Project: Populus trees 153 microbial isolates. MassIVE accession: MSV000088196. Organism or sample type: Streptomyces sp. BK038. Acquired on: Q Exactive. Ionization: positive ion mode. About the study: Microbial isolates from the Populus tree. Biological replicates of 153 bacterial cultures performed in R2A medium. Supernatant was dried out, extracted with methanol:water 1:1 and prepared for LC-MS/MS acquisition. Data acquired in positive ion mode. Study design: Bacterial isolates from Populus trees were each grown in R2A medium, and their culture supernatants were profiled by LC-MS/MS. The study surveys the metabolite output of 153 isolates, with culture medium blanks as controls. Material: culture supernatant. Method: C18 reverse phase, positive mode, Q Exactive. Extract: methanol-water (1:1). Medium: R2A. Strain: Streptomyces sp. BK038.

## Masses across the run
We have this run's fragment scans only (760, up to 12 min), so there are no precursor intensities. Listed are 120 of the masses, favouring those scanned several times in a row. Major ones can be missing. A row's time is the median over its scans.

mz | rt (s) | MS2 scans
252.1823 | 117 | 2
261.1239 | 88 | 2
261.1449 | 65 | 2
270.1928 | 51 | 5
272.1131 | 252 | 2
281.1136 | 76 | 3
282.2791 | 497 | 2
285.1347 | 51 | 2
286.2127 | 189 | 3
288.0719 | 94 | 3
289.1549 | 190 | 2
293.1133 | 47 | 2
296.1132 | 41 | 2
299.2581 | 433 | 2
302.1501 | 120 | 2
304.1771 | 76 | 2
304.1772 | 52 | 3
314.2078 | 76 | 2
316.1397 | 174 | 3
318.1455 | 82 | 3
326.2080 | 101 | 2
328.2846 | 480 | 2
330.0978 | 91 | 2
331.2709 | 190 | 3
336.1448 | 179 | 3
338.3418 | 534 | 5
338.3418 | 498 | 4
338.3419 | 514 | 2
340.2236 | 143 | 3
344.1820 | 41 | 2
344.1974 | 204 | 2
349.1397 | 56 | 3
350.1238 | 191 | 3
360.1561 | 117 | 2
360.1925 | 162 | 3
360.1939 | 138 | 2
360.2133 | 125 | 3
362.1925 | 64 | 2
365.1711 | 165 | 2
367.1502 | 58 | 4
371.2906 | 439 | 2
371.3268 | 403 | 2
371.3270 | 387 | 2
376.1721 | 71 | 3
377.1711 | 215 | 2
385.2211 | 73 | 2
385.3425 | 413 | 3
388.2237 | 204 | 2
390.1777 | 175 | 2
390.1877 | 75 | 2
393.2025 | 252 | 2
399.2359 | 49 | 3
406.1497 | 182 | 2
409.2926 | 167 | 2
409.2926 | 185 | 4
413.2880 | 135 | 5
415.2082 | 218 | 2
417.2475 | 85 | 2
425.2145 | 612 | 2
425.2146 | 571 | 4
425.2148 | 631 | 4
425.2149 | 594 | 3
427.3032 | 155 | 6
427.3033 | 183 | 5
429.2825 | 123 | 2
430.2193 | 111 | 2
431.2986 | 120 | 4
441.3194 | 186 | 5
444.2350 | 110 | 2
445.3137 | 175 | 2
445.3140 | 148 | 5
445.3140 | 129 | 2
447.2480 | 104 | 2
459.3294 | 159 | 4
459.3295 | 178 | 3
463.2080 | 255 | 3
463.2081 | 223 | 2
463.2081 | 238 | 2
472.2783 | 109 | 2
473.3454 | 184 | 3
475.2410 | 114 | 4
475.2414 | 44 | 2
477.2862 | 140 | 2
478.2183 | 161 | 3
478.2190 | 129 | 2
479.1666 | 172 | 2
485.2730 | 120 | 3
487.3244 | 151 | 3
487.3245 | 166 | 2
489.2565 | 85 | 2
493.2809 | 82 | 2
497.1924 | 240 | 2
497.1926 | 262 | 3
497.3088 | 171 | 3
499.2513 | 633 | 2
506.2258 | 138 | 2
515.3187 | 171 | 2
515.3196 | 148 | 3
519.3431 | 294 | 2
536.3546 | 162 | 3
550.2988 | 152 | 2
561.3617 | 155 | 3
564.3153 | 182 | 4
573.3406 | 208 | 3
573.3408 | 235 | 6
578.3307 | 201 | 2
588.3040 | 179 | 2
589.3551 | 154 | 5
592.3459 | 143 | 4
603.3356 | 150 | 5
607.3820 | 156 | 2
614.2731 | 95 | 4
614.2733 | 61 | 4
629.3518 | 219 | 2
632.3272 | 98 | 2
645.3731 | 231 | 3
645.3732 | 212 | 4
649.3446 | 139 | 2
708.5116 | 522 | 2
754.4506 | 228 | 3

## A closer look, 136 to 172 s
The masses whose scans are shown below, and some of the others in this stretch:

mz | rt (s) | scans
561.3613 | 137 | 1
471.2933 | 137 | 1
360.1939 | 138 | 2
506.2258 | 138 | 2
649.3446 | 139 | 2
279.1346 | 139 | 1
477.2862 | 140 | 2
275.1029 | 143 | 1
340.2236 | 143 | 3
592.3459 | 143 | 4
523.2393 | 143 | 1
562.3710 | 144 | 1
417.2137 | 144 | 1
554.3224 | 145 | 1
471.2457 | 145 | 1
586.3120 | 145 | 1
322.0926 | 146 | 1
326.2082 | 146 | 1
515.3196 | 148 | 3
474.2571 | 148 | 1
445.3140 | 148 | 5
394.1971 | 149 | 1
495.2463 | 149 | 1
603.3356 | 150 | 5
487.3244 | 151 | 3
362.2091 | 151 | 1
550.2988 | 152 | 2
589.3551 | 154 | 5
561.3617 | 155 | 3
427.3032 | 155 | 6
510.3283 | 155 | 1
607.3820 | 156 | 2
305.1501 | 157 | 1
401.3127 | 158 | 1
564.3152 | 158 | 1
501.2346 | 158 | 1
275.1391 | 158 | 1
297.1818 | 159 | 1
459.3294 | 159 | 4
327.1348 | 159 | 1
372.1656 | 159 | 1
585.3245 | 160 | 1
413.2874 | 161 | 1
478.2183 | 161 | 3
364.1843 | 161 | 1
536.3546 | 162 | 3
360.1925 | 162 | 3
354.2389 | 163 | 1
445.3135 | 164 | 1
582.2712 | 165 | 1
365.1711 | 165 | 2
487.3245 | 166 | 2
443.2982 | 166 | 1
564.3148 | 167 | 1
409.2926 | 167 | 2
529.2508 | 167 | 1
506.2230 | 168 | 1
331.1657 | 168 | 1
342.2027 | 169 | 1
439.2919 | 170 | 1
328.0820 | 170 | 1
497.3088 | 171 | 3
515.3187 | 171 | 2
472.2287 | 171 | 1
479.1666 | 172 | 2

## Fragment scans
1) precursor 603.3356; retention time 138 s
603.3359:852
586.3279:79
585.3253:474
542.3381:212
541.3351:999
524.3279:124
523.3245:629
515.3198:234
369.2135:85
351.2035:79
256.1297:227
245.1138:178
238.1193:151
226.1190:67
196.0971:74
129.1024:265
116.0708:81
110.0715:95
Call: Best ion formula, uncertain: C26H47N6O10+. This ion alone may not settle the call. Confidence 0.77.
Peaks: m/z 110.0715 C5H8N3+; m/z 116.0708 C5H10NO2+; m/z 196.0971 C10H14NO3+; m/z 226.1190 C10H16N3O3+; m/z 238.1193 C11H16N3O3+; m/z 256.1297 C11H18N3O4+; m/z 515.3198 C23H43N6O7+; m/z 541.3351 C25H45N6O7+; m/z 585.3253 C26H45N6O9+; m/z 603.3359 C26H47N6O10+ precursor

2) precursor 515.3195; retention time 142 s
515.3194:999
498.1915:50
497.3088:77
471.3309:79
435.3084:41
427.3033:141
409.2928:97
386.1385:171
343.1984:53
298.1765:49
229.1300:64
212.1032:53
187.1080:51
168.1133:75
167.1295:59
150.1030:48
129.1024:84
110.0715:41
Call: Mass differences fit H2O to 497.3088, CO2 to 471.3309. Fragments with one fitting formula: 168.1133 C8H14N3O+, 167.1295 C8H15N4+, 110.0715 C5H8N3+. Possible markers: 110.0715 (histidine immonium).

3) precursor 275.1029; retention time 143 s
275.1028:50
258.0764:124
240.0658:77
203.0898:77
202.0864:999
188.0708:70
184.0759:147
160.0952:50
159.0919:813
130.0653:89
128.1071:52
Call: Likely formula C14H14N2O4 ([M+H]+, ion C14H15N2O4+). Confidence 0.97.
Peaks: m/z 130.0653 C9H8N+; m/z 159.0919 C10H11N2+; m/z 184.0759 C12H10NO+; m/z 188.0708 C11H10NO2+; m/z 202.0864 C12H12NO2+; m/z 240.0658 C14H10NO3+; m/z 258.0764 C14H12NO4+; m/z 275.1028 C14H15N2O4+ precursor
Ranked candidates for C14H14N2O4 [M+H]+: CC1(C(=O)O)NC(C(=O)O)Cc2c1[nH]c1ccccc21 31%; O=C(O)CC1NC(C(=O)O)Cc2c1[nH]c1ccccc21 (in silico) 9%; 3-(1H-indol-3-yl)-2-(2-oxopropanoylamino)propanoic acid, CC(=O)C(=O)NC(Cc1c[nH]c2ccccc12)C(=O)O (in silico) 3%; something else 57%

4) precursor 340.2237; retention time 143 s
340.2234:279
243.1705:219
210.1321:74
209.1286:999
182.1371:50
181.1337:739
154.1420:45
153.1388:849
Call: Likely formula C17H29N3O4 ([M+H]+, ion C17H30N3O4+). Confidence 0.98.
Peaks: m/z 153.1388 C9H17N2+; m/z 181.1337 C10H17N2O+; m/z 209.1286 C11H17N2O2+; m/z 243.1705 C12H23N2O3+; m/z 340.2234 C17H30N3O4+ precursor

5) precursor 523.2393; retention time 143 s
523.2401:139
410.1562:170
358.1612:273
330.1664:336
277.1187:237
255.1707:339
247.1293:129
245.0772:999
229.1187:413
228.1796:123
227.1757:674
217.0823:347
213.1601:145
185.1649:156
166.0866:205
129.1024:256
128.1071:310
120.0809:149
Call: Likely formula C24H34N4O9 ([M+H]+, ion C24H35N4O9+). Confidence 0.97.
Peaks: m/z 120.0809 C8H10N+; m/z 128.1071 C7H14NO+; m/z 166.0866 C9H12NO2+; m/z 185.1649 C10H21N2O+; m/z 213.1601 C11H21N2O2+; m/z 217.0823 C8H13N2O5+; m/z 227.1757 C12H23N2O2+; m/z 229.1187 C10H17N2O4+; m/z 245.0772 C9H13N2O6+; m/z 247.1293 C10H19N2O5+; m/z 255.1707 C13H23N2O3+; m/z 277.1187 C14H17N2O4+; m/z 330.1664 C14H24N3O6+; m/z 358.1612 C15H24N3O7+; m/z 410.1562 C18H24N3O8+; m/z 523.2401 C24H35N4O9+ precursor

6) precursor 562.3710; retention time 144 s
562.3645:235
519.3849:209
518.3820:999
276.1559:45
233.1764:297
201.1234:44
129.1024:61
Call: Mass differences fit CO2 to 518.3820.

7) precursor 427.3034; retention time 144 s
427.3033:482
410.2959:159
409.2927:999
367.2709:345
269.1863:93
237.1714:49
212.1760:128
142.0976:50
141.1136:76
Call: Formula C20H38N6O4, ion [M+H]+. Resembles leupeptin (CC(=O)NC(CC(C)C)C(=O)NC(CC(C)C)C(=O)NC(C=O)CCCN=C(N)N) but not peak for peak; possibly an isomer.
Peaks: m/z 141.1136 C6H13N4+; m/z 142.0976 C6H12N3O+; m/z 212.1760 C11H22N3O+; m/z 237.1714 C12H21N4O+; m/z 269.1863 C14H25N2O3+; m/z 367.2709 C19H35N4O3+; m/z 409.2927 C20H37N6O3+; m/z 427.3033 C20H39N6O4+ precursor

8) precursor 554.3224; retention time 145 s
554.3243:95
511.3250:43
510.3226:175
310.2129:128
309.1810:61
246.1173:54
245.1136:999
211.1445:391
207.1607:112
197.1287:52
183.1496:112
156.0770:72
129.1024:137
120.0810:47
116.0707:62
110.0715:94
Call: Likely formula C26H43N5O8 ([M+H]+, ion C26H44N5O8+). Confidence 0.92.
Peaks: m/z 110.0715 C5H8N3+; m/z 116.0707 C5H10NO2+; m/z 120.0810 C8H10N+; m/z 156.0770 C6H10N3O2+; m/z 183.1496 C10H19N2O+; m/z 197.1287 C10H17N2O2+; m/z 207.1607 C11H19N4+; m/z 211.1445 C11H19N2O2+; m/z 245.1136 C10H17N2O5+; m/z 309.1810 C16H25N2O4+; m/z 310.2129 C16H28N3O3+; m/z 554.3243 C26H44N5O8+ precursor
Ranked candidates for C26H43N5O8 [M+H]+: CC(C)CC(N)C(=O)N1CCCC1C(=O)NC(C(=O)N1CCCC1C(=O)NC(CCC(=O)O)C(=O)O)C(C)C (in silico) 9%; CCC(C)C(N)C(=O)N1CCCC1C(=O)NC(C(=O)N1CCCC1C(=O)NC(CCC(=O)O)C(=O)O)C(C)C (in silico) 3%; something else 88%

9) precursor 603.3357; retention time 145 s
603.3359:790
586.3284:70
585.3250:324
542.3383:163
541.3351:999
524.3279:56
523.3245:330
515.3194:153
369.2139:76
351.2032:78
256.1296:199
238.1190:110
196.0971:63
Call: Best formula C26H46N6O10 as [M+H]+; not identified further.
Peaks: m/z 196.0971 C10H14NO3+; m/z 238.1190 C11H16N3O3+; m/z 256.1296 C11H18N3O4+; m/z 515.3194 C23H43N6O7+; m/z 541.3351 C25H45N6O7+; m/z 585.3250 C26H45N6O9+; m/z 603.3359 C26H47N6O10+ precursor

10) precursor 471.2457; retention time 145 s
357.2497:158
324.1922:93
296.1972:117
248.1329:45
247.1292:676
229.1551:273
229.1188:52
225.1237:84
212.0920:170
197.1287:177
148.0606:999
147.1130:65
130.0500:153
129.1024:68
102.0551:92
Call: Likely formula C21H34N4O8 ([M+H]+, ion C21H35N4O8+). Confidence 0.95.
Peaks: m/z 102.0551 C4H8NO2+; m/z 130.0500 C5H8NO3+; m/z 147.1130 C6H15N2O2+; m/z 148.0606 C5H10NO4+; m/z 197.1287 C10H17N2O2+; m/z 212.0920 C10H14NO4+; m/z 225.1237 C11H17N2O3+; m/z 229.1188 C10H17N2O4+; m/z 229.1551 C11H21N2O3+; m/z 247.1292 C10H19N2O5+; m/z 296.1972 C15H26N3O3+; m/z 324.1922 C16H26N3O4+; m/z 357.2497 C17H33N4O4+

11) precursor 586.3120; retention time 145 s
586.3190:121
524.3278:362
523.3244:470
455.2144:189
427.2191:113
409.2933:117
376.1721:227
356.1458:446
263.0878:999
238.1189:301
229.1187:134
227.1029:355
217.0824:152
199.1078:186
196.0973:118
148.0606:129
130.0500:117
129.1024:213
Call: Ion formula C26H44N5O10+; adduct and structure open. Confidence 0.90.
Peaks: m/z 130.0500 C5H8NO3+; m/z 148.0606 C5H10NO4+; m/z 196.0973 C10H14NO3+; m/z 199.1078 C9H15N2O3+; m/z 217.0824 C8H13N2O5+; m/z 227.1029 C10H15N2O4+; m/z 229.1187 C10H17N2O4+; m/z 238.1189 C11H16N3O3+; m/z 263.0878 C9H15N2O7+; m/z 356.1458 C15H22N3O7+; m/z 376.1721 C15H26N3O8+; m/z 427.2191 C19H31N4O7+; m/z 455.2144 C20H31N4O8+

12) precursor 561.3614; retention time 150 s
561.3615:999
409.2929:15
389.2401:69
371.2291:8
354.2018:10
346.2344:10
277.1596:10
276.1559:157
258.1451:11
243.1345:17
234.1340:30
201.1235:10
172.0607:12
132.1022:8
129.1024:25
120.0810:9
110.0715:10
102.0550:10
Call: Likely formula C25H48N6O8 ([M+H]+, ion C25H49N6O8+). Confidence 0.91.
Peaks: m/z 102.0550 C4H8NO2+; m/z 110.0715 C5H8N3+; m/z 120.0810 C8H10N+; m/z 132.1022 C6H14NO2+; m/z 172.0607 C7H10NO4+; m/z 201.1235 C9H17N2O3+; m/z 234.1340 C10H20NO5+; m/z 258.1451 C11H20N3O4+; m/z 276.1559 C11H22N3O5+; m/z 346.2344 C16H32N3O5+; m/z 354.2018 C17H28N3O5+; m/z 371.2291 C17H31N4O5+; m/z 389.2401 C17H33N4O6+; m/z 561.3615 C25H49N6O8+ precursor

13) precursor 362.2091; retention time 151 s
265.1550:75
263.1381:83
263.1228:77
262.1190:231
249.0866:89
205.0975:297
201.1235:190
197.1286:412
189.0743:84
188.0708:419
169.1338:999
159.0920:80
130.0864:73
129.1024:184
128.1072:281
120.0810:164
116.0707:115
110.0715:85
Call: Best ion formula, uncertain: C16H32N3O4S+. A better scan would help confirm this. Confidence 0.53.
Peaks: m/z 110.0715 C5H8N3+; m/z 116.0707 C5H10NO2+; m/z 120.0810 C8H10N+; m/z 128.1072 C7H14NO+; m/z 130.0864 C6H12NO2+; m/z 159.0920 C10H11N2+; m/z 169.1338 C9H17N2O+; m/z 188.0708 C11H10NO2+; m/z 197.1286 C10H17N2O2+; m/z 201.1235 C9H17N2O3+; m/z 265.1550 C14H21N2O3+

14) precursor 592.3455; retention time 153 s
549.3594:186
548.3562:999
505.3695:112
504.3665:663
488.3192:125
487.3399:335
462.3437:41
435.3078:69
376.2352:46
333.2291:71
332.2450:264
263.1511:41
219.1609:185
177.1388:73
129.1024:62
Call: Mass differences fit CO2 to 548.3562.

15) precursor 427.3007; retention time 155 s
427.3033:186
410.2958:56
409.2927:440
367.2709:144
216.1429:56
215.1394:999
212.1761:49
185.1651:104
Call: Best ion formula, uncertain: C20H39N6O4+. This ion alone may not settle the call. Confidence 0.60.
Peaks: m/z 185.1651 C10H21N2O+; m/z 212.1761 C11H22N3O+; m/z 215.1394 C10H19N2O3+; m/z 367.2709 C19H35N4O3+; m/z 409.2927 C20H37N6O3+; m/z 427.3033 C20H39N6O4+ precursor

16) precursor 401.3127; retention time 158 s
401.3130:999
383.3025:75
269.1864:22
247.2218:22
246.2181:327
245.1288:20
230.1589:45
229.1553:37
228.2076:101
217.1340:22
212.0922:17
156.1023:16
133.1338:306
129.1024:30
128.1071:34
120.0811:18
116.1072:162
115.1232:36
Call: Likely formula C20H40N4O4 ([M+H]+, ion C20H41N4O4+). Confidence 0.97. Class: Carboxylic acids and derivatives.
Peaks: m/z 115.1232 C6H15N2+; m/z 116.1072 C6H14NO+; m/z 120.0811 C8H10N+; m/z 128.1071 C7H14NO+; m/z 133.1338 C6H17N2O+; m/z 156.1023 C8H14NO2+; m/z 212.0922 C10H14NO4+; m/z 217.1340 C13H17N2O+; m/z 228.2076 C12H26N3O+; m/z 229.1553 C11H21N2O3+; m/z 246.2181 C12H28N3O2+; m/z 269.1864 C14H25N2O3+; m/z 383.3025 C20H39N4O3+; m/z 401.3130 C20H41N4O4+ precursor

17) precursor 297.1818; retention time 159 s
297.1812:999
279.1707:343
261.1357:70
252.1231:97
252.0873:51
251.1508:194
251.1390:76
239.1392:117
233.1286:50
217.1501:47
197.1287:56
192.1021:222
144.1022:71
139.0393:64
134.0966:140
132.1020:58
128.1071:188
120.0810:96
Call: Best ion formula, uncertain: C15H25N2O4+. A better scan would help confirm this. Confidence 0.83.
Peaks: m/z 120.0810 C8H10N+; m/z 128.1071 C7H14NO+; m/z 132.1020 C6H14NO2+; m/z 134.0966 C9H12N+; m/z 139.0393 C7H7O3+; m/z 144.1022 C7H14NO2+; m/z 192.1021 C11H14NO2+; m/z 197.1287 C10H17N2O2+; m/z 233.1286 C13H17N2O2+; m/z 239.1392 C12H19N2O3+; m/z 251.1390 C13H19N2O3+; m/z 251.1508 C14H21NO3+•; m/z 252.1231 C13H18NO4+; m/z 261.1357 C15H19NO3+•; m/z 279.1707 C15H23N2O3+; m/z 297.1812 C15H25N2O4+ precursor

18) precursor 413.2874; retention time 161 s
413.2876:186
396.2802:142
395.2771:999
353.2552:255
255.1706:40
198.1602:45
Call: Level 2: Leupeptin analogue LVR (or VLR) | C19H36N6O4 | [M+H]+ | CC(=O)NC(CC(C)C)C(=O)NC(C(=O)NC(C=O)CCCN=C(N)N)C(C)C Regioisomers cannot be ruled out by MS2.
Peaks: m/z 198.1602 C10H20N3O+; m/z 255.1706 C13H23N2O3+; m/z 353.2552 C18H33N4O3+; m/z 395.2771 C19H35N6O3+; m/z 413.2876 C19H37N6O4+ precursor

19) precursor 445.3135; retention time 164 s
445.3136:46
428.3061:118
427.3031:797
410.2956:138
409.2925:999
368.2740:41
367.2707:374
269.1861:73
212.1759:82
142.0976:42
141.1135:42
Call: Best ion formula, uncertain: C20H41N6O5+. This ion alone may not settle the call. Confidence 0.89.
Peaks: m/z 141.1135 C6H13N4+; m/z 142.0976 C6H12N3O+; m/z 212.1759 C11H22N3O+; m/z 269.1861 C14H25N2O3+; m/z 367.2707 C19H35N4O3+; m/z 409.2925 C20H37N6O3+; m/z 427.3031 C20H39N6O4+; m/z 445.3136 C20H41N6O5+ precursor

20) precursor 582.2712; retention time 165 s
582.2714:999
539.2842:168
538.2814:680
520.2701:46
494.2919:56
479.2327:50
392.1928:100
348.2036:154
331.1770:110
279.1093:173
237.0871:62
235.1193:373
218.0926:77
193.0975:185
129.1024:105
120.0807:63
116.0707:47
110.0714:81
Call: Mass differences fit CO2 to 538.2814. Fragments with one fitting formula: 120.0807 C8H10N+, 116.0707 C5H10NO2+, 110.0714 C5H8N3+.

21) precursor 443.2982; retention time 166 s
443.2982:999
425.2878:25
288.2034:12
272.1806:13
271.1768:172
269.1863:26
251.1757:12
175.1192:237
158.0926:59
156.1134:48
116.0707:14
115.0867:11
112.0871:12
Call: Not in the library, but it fragments like IIR (CCC(C)C(N)C(=O)NC(C(=O)NC(CCCN=C(N)N)C(=O)O)C(C)CC) offset by +42.0106 = +C2H2O. That gives C20H38N6O5 ([M+H]+). Treat the relationship as a lead only.
Peaks: m/z 112.0871 C5H10N3+; m/z 115.0867 C5H11N2O+; m/z 116.0707 C5H10NO2+; m/z 156.1134 C7H14N3O+; m/z 158.0926 C6H12N3O2+; m/z 175.1192 C6H15N4O2+; m/z 269.1863 C14H25N2O3+; m/z 271.1768 C12H23N4O3+; m/z 288.2034 C12H26N5O3+; m/z 443.2982 C20H39N6O5+ precursor

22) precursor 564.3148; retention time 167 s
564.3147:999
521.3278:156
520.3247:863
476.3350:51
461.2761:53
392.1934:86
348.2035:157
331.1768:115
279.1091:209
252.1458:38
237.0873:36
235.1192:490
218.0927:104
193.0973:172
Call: Best ion formula, uncertain: C26H42N7O7+. Confidence 0.61.
Peaks: m/z 193.0973 C10H13N2O2+; m/z 218.0927 C11H12N3O2+; m/z 235.1192 C11H15N4O2+; m/z 237.0873 C11H13N2O4+; m/z 252.1458 C11H18N5O2+; m/z 279.1091 C12H15N4O4+; m/z 392.1934 C18H26N5O5+; m/z 461.2761 C24H37N4O5+; m/z 476.3350 C24H42N7O3+; m/z 520.3247 C25H42N7O5+; m/z 564.3147 C26H42N7O7+ precursor

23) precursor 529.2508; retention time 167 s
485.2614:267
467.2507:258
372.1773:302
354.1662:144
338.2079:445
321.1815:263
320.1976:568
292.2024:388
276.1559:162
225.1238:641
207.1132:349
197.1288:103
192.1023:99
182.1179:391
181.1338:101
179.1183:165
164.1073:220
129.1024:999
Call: Formula candidates: C23H37N4O10+ 0.13. Mass differences fit CO2 to 485.2614. Fragments with one fitting formula: 164.1073 C10H14NO+.

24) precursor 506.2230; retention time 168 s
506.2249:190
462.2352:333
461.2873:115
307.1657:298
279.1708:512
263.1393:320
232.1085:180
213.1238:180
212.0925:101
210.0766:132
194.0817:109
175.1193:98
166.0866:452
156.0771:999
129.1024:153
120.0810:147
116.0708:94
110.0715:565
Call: Best ion formula, uncertain: C23H32N5O8+. A better scan would help confirm this. Confidence 0.63.
Peaks: m/z 110.0715 C5H8N3+; m/z 116.0708 C5H10NO2+; m/z 120.0810 C8H10N+; m/z 156.0771 C6H10N3O2+; m/z 166.0866 C9H12NO2+; m/z 175.1193 C6H15N4O2+; m/z 194.0817 C10H12NO3+; m/z 210.0766 C10H12NO4+; m/z 213.1238 C10H17N2O3+; m/z 232.1085 C12H14N3O2+; m/z 263.1393 C14H19N2O3+; m/z 279.1708 C15H23N2O3+; m/z 307.1657 C16H23N2O4+; m/z 462.2352 C22H32N5O6+; m/z 506.2249 C23H32N5O8+ precursor

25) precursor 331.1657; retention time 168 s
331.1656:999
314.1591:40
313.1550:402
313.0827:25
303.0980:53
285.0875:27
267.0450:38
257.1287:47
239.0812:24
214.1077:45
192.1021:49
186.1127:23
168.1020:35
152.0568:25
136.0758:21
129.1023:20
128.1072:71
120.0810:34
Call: Ion C18H23N2O4+; neutral C18H22N2O4, RDBE 9; structure open.
Peaks: m/z 120.0810 C8H10N+; m/z 128.1072 C7H14NO+; m/z 136.0758 C8H10NO+; m/z 168.1020 C9H14NO2+; m/z 186.1127 C9H16NO3+; m/z 192.1021 C11H14NO2+; m/z 214.1077 C10H16NO4+; m/z 257.1287 C15H17N2O2+; m/z 313.1550 C18H21N2O3+; m/z 331.1656 C18H23N2O4+ precursor

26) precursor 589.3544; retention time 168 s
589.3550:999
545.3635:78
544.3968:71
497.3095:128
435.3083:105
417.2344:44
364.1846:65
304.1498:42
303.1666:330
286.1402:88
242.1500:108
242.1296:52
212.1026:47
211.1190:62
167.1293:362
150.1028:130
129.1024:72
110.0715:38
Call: Likely formula C26H48N6O9 ([M+H]+, ion C26H49N6O9+). A better scan would help confirm this. Confidence 0.77.
Peaks: m/z 110.0715 C5H8N3+; m/z 150.1028 C8H12N3+; m/z 167.1293 C8H15N4+; m/z 211.1190 C9H15N4O2+; m/z 212.1026 C9H14N3O3+; m/z 242.1296 C14H16N3O+; m/z 242.1500 C11H20N3O3+; m/z 286.1402 C12H20N3O5+; m/z 303.1666 C12H23N4O5+; m/z 304.1498 C12H22N3O6+; m/z 417.2344 C18H33N4O7+; m/z 497.3095 C23H41N6O6+; m/z 589.3550 C26H49N6O9+ precursor
Ranked candidates for C26H48N6O9 [M+H]+: CC(=O)N(O)CCCCCNC(=O)CCC(=O)N(O)CCCCCNC(=O)CCC(=O)N(O)CCCCCNC=O 11%; CC(=O)NCCCCN(O)C(=O)CCC(=O)NCCCCCN(O)C(=O)CCC(=O)NCCCCCN(O)C(C)=O (in silico) 3%; something else 86%

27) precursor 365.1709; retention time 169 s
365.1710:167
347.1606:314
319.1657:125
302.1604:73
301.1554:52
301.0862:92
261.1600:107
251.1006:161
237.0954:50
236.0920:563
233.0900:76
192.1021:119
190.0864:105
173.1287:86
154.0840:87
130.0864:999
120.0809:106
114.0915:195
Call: Likely formula C18H24N2O6 ([M+H]+, ion C18H25N2O6+). Confidence 0.74.
Peaks: m/z 114.0915 C6H12NO+; m/z 120.0809 C8H10N+; m/z 130.0864 C6H12NO2+; m/z 173.1287 C8H17N2O2+; m/z 190.0864 C11H12NO2+; m/z 192.1021 C11H14NO2+; m/z 236.0920 C12H14NO4+; m/z 261.1600 C15H21N2O2+; m/z 301.1554 C17H21N2O3+; m/z 319.1657 C17H23N2O4+; m/z 347.1606 C18H23N2O5+; m/z 365.1710 C18H25N2O6+ precursor

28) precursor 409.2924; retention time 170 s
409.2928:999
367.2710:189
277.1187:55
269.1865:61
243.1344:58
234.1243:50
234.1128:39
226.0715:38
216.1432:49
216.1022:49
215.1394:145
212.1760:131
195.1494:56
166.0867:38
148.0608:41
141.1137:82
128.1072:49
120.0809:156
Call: Ion formula C20H37N6O3+; adduct and structure open. Confidence 0.94. Class: Carboxylic acids and derivatives. A better scan would help confirm this.
Peaks: m/z 120.0809 C8H10N+; m/z 128.1072 C7H14NO+; m/z 141.1137 C6H13N4+; m/z 166.0867 C9H12NO2+; m/z 195.1494 C11H19N2O+; m/z 212.1760 C11H22N3O+; m/z 215.1394 C10H19N2O3+; m/z 216.1022 C13H14NO2+; m/z 234.1128 C13H16NO3+; m/z 234.1243 C12H16N3O2+; m/z 269.1865 C14H25N2O3+; m/z 367.2710 C19H35N4O3+; m/z 409.2928 C20H37N6O3+ precursor
Ranked candidates for C20H38N6O4 [M+H-H2O]+: leupeptin, CC(=O)NC(CC(C)C)C(=O)NC(CC(C)C)C(=O)NC(C=O)CCCNC(=N)N 23%; something else 77%

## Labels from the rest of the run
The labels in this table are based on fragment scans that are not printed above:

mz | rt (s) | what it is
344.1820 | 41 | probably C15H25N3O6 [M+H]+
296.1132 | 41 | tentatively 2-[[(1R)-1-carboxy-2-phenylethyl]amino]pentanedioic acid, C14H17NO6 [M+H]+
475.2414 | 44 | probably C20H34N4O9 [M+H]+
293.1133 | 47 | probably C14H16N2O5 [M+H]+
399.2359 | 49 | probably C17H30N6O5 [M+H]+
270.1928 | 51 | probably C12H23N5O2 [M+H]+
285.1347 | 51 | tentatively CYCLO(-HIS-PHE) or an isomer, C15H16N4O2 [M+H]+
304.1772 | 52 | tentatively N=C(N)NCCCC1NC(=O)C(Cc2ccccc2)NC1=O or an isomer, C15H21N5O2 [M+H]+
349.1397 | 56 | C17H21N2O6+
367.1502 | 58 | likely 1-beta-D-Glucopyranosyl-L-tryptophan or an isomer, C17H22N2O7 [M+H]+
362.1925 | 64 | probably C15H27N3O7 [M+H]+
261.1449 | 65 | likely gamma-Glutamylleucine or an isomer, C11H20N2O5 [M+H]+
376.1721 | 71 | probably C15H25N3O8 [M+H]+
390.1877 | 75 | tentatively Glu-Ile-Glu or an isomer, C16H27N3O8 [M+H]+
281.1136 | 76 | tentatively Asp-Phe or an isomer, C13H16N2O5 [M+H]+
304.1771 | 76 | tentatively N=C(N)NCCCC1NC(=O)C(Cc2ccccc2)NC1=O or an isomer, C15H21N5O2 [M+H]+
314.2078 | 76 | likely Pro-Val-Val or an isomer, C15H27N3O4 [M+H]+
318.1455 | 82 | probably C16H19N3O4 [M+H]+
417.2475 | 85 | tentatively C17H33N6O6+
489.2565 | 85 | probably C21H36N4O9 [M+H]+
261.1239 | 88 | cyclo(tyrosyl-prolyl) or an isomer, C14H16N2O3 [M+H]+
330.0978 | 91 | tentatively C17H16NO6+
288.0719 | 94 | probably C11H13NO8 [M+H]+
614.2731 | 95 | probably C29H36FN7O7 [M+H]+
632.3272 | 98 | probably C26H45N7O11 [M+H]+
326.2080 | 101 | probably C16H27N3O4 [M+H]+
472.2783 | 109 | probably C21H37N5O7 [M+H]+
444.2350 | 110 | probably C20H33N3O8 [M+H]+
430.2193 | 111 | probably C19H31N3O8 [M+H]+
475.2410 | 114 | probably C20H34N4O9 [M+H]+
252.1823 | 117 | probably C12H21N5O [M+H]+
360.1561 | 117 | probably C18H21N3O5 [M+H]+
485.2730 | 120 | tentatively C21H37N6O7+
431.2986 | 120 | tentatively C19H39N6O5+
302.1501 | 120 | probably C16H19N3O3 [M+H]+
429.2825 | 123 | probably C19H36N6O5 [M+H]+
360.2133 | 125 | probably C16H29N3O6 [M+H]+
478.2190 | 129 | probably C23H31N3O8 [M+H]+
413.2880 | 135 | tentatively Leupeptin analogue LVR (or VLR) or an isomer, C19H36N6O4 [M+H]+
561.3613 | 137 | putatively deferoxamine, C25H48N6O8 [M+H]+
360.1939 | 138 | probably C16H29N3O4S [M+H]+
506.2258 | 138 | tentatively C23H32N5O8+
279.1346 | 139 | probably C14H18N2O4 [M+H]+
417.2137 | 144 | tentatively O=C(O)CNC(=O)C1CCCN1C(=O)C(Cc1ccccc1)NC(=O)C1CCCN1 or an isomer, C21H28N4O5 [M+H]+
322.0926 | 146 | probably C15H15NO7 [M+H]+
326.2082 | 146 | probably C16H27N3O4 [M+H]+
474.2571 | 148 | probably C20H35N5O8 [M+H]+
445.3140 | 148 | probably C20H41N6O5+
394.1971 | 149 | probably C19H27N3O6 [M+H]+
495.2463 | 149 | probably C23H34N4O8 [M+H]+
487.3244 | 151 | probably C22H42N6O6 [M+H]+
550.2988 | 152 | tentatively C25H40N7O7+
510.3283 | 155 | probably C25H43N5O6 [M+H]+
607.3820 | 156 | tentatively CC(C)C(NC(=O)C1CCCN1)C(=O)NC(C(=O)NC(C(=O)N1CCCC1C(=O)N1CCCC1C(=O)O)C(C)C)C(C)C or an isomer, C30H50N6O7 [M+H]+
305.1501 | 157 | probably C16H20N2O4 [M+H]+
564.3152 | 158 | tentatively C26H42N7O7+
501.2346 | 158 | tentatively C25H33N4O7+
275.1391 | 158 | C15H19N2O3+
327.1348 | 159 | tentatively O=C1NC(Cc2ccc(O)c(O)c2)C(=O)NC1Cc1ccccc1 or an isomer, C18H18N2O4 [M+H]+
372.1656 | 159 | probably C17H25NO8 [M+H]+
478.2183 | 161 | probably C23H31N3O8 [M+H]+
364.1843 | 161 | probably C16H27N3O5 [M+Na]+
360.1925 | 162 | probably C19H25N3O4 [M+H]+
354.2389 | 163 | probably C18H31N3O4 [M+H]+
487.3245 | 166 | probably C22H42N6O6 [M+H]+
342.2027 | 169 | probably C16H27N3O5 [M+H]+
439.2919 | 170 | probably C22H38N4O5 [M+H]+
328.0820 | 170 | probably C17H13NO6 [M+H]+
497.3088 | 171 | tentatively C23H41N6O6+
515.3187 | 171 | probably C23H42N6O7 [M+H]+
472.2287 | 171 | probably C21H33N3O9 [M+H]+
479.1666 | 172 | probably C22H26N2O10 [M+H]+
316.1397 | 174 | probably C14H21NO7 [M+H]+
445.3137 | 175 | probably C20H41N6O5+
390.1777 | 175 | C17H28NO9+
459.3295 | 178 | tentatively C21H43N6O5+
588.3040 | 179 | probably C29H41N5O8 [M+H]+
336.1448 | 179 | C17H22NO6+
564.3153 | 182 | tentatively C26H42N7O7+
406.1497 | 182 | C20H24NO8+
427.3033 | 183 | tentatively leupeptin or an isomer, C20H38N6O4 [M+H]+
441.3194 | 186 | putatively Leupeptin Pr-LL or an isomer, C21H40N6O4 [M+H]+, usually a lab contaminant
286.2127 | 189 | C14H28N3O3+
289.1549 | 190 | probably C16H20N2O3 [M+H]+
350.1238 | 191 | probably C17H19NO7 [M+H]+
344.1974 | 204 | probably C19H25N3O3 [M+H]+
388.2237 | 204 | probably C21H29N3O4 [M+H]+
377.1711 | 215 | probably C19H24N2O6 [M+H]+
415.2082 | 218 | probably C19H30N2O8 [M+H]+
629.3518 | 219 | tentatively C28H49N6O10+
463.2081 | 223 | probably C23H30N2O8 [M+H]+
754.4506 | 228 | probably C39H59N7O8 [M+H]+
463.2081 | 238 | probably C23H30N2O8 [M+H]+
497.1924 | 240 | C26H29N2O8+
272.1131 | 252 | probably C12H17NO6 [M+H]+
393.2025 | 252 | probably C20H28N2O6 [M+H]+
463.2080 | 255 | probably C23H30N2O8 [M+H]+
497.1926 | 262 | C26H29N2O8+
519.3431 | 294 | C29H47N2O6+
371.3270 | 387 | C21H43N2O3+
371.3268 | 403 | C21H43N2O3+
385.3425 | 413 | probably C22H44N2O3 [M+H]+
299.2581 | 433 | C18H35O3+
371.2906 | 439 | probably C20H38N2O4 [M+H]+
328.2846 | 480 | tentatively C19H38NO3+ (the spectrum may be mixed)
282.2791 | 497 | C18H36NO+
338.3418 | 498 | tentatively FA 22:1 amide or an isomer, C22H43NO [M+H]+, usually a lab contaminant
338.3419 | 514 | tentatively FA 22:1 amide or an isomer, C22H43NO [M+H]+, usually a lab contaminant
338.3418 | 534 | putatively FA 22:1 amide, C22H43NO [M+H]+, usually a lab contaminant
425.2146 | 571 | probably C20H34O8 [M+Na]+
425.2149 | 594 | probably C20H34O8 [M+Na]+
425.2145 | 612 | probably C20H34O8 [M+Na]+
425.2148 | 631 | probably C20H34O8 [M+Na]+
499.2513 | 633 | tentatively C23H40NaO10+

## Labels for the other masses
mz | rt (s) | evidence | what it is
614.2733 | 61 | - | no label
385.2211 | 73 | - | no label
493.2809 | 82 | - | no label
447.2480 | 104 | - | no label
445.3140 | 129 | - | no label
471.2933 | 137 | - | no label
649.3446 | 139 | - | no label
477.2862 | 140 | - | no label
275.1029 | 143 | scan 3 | probably C14H14N2O4 [M+H]+
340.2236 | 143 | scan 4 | probably C17H29N3O4 [M+H]+
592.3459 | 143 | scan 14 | no label
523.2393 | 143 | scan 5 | probably C24H34N4O9 [M+H]+
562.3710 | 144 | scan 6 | no label
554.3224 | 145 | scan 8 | probably C26H43N5O8 [M+H]+
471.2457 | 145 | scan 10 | probably C21H34N4O8 [M+H]+
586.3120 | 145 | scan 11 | C26H44N5O10+
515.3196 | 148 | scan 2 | no label
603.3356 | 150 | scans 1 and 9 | probably C26H46N6O10 [M+H]+
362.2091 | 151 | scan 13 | tentatively C16H32N3O4S+
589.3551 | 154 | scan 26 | probably C26H48N6O9 [M+H]+
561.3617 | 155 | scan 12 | probably C25H48N6O8 [M+H]+
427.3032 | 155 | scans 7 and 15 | tentatively leupeptin or an isomer, C20H38N6O4 [M+H]+
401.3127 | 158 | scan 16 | probably C20H40N4O4 [M+H]+
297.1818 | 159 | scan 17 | tentatively C15H25N2O4+
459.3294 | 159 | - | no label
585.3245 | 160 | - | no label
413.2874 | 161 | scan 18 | putatively Leupeptin analogue LVR (or VLR) or an isomer, C19H36N6O4 [M+H]+
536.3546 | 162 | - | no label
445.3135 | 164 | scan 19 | tentatively C20H41N6O5+
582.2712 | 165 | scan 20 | no label
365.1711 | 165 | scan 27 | probably C18H24N2O6 [M+H]+
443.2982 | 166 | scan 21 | probably C20H38N6O5 [M+H]+
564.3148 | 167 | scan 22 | tentatively C26H42N7O7+
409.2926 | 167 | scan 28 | probably C20H37N6O3+
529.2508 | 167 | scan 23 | no label
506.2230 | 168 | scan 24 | tentatively C23H32N5O8+
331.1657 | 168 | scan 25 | C18H23N2O4+
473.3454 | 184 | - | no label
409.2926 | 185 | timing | probably [M+H-H2O]+ of the molecule that gives 427.3033 (tentatively leupeptin or an isomer)
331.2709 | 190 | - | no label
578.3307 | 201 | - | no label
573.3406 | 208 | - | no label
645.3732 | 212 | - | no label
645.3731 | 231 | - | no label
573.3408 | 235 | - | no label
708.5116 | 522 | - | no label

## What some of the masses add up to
- At 183 s, 2 masses probably come from one molecule, tentatively leupeptin or an isomer (C20H38N6O4): 427.3033 [M+H]+ and 409.2926 [M+H-H2O]+.